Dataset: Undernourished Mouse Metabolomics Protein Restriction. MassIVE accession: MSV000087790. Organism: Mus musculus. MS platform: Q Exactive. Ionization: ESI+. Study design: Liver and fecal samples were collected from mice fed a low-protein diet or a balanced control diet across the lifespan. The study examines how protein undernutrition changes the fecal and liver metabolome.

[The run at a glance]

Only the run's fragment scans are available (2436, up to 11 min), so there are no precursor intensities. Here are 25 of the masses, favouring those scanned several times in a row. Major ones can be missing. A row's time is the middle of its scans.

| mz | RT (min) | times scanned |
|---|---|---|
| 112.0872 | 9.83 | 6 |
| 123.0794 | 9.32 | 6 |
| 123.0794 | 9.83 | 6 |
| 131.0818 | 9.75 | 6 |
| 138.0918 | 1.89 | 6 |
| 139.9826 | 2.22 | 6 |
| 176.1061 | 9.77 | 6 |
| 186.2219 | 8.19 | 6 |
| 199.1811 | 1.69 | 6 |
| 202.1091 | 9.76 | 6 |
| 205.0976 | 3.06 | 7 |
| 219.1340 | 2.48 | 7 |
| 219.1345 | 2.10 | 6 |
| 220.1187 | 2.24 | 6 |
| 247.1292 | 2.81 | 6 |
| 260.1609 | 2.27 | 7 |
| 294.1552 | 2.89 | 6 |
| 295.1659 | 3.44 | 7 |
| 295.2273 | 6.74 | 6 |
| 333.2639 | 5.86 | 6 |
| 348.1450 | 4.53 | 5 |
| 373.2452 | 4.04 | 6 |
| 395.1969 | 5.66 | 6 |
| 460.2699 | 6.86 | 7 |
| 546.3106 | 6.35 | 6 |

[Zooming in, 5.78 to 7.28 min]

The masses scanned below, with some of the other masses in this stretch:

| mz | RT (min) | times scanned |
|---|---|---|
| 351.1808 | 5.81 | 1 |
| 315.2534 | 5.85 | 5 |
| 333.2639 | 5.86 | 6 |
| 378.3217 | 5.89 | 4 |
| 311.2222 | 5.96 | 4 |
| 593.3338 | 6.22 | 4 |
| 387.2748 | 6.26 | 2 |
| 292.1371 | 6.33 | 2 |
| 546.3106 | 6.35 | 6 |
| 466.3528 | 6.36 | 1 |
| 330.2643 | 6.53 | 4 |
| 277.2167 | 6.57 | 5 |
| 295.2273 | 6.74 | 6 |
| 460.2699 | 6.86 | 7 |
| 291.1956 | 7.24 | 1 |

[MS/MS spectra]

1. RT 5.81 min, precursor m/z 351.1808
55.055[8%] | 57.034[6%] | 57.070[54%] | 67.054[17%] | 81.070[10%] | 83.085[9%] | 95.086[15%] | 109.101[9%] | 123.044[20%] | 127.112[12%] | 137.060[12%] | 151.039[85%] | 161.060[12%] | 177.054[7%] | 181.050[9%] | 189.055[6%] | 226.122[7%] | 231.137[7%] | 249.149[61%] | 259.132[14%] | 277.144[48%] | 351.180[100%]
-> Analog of Cytosporone b (CCCCCCCC(=O)c1c(O)cc(O)cc1CC(=O)OCC); mass difference +27.9949, +CO. Likely C19H26O6, observed as [M+H]+. The link is tentative.
Fragment ions:
  m/z 55.055 C4H7+
  m/z 57.070 C4H9+
  m/z 67.054 C5H7+
  m/z 81.070 C6H9+
  m/z 83.085 C6H11+
  m/z 109.101 C8H13+
  m/z 123.044 C7H7O2+
  m/z 127.112 C8H15O+
  m/z 137.060 C8H9O2+
  m/z 151.039 C8H7O3+
  m/z 161.060 C10H9O2+
  m/z 177.054 C10H9O3+
  m/z 181.050 C9H9O4+
  m/z 189.055 C11H9O3+
  m/z 249.149 C15H21O3+
  m/z 277.144 C16H21O4+ (C3H6O2 lost)
  m/z 351.180 precursor

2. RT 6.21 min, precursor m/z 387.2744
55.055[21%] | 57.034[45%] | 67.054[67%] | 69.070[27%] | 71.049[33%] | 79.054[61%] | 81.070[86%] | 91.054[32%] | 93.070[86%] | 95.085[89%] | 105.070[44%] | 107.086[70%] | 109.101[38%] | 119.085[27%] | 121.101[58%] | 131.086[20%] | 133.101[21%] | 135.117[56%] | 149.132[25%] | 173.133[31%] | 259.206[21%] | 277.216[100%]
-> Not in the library, but it fragments like MG 18:3 offset by +34.0055 = +H2O2. Formula C21H38O6, [M+H]+. Probably two hydroxyls across a double bond; the site is not known. The formula is firmer than the structure.
Fragment ions:
  m/z 55.055 C4H7+
  m/z 57.034 C3H5O+
  m/z 67.054 C5H7+
  m/z 69.070 C5H9+
  m/z 71.049 C4H7O+
  m/z 79.054 C6H7+
  m/z 81.070 C6H9+
  m/z 91.054 C7H7+
  m/z 93.070 C7H9+
  m/z 95.085 C7H11+
  m/z 105.070 C8H9+
  m/z 107.086 C8H11+
  m/z 109.101 C8H13+
  m/z 119.085 C9H11+
  m/z 121.101 C9H13+
  m/z 131.086 C10H11+
  m/z 133.101 C10H13+
  m/z 135.117 C10H15+
  m/z 149.132 C11H17+
  m/z 173.133 C13H17+
  m/z 277.216 C18H29O2+

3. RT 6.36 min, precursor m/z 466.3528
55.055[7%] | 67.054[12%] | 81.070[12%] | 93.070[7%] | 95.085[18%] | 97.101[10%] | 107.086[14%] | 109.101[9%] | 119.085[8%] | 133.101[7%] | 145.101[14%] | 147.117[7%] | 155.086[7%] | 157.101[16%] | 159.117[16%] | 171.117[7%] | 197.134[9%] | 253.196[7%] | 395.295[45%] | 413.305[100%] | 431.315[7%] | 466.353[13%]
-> Level 3: related to the [M+NH4]+ ion of 3-Dehydrocholic acid, CC(CCC(=O)O)C1CCC2C3C(O)CC4CC(=O)CCC4(C)C3CC(O)C12C, with +C3H6 (+42.0470 Da). So [M+NH4]+ of C27H44O5. The formula is firmer than the structure.
Fragment ions:
  m/z 55.055 C4H7+
  m/z 67.054 C5H7+
  m/z 81.070 C6H9+
  m/z 93.070 C7H9+
  m/z 95.085 C7H11+
  m/z 97.101 C7H13+
  m/z 107.086 C8H11+
  m/z 109.101 C8H13+
  m/z 119.085 C9H11+
  m/z 133.101 C10H13+
  m/z 145.101 C11H13+
  m/z 147.117 C11H15+
  m/z 157.101 C12H13+
  m/z 159.117 C12H15+
  m/z 171.117 C13H15+
  m/z 253.196 C19H25+
  m/z 395.295 C27H39O2+
  m/z 413.305 C27H41O3+ (2 H2O + NH3 lost)
  m/z 466.353 precursor

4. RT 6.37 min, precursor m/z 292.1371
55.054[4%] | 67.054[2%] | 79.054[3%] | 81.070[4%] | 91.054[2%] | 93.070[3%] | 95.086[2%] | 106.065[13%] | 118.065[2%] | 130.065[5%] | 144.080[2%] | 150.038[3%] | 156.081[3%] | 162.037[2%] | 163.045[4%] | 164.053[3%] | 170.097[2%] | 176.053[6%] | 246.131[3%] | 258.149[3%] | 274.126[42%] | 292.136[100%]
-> Likely formula C16H21NO2S ([M+H]+, ion C16H22NO2S+).
Fragment ions:
  m/z 55.054 C4H7+
  m/z 67.054 C5H7+
  m/z 79.054 C6H7+
  m/z 81.070 C6H9+
  m/z 91.054 C7H7+
  m/z 93.070 C7H9+
  m/z 95.086 C7H11+
  m/z 106.065 C7H8N+
  m/z 118.065 C8H8N+
  m/z 130.065 C9H8N+
  m/z 144.080 C10H10N+
  m/z 150.038 C8H8NS+
  m/z 156.081 C11H10N+
  m/z 162.037 C9H8NS+
  m/z 164.053 C9H10NS+
  m/z 170.097 C12H12N+
  m/z 176.053 C10H10NS+
  m/z 246.131 C15H20NS+ (CH2O2 lost)
  m/z 258.149 C16H20NO2+ (H2S lost)
  m/z 274.126 C16H20NOS+ (H2O lost)
  m/z 292.136 precursor

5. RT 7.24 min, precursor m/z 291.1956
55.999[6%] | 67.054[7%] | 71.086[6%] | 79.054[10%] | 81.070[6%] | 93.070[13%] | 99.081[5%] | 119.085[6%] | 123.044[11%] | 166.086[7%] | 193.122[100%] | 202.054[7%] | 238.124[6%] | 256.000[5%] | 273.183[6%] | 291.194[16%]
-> Ion formula C18H27O3+; adduct and structure open. This scan alone may not settle the call.
Fragment ions:
  m/z 67.054 C5H7+
  m/z 71.086 C5H11+
  m/z 79.054 C6H7+
  m/z 81.070 C6H9+
  m/z 93.070 C7H9+
  m/z 99.081 C6H11O+
  m/z 119.085 C9H11+
  m/z 123.044 C7H7O2+
  m/z 193.122 C12H17O2+ (C6H10O lost)
  m/z 291.194 precursor

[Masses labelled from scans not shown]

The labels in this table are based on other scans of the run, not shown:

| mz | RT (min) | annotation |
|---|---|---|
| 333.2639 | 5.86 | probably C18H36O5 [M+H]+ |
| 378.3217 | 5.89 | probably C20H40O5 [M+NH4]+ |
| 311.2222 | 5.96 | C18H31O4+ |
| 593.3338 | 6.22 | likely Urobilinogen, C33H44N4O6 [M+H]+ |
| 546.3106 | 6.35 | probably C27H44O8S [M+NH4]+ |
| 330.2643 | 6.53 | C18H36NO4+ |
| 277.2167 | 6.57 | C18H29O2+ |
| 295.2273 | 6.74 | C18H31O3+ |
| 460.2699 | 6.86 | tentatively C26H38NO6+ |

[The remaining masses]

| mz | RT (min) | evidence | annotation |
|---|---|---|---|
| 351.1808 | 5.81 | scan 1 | probably C19H26O6 [M+H]+ |
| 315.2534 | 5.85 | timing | probably [M+H-H2O]+ of the molecule that gives 333.2639 (C18H36O5) |
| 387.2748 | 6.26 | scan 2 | probably C21H38O6 [M+H]+ |
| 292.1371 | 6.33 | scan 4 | probably C16H21NO2S [M+H]+ |
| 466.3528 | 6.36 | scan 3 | probably C27H44O5 [M+NH4]+ |
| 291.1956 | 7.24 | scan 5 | probably C18H27O3+ |

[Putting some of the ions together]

- At 5.86 min, 2 masses probably come from one molecule, C18H36O5: 333.2639 [M+H]+ and 315.2534 [M+H-H2O]+.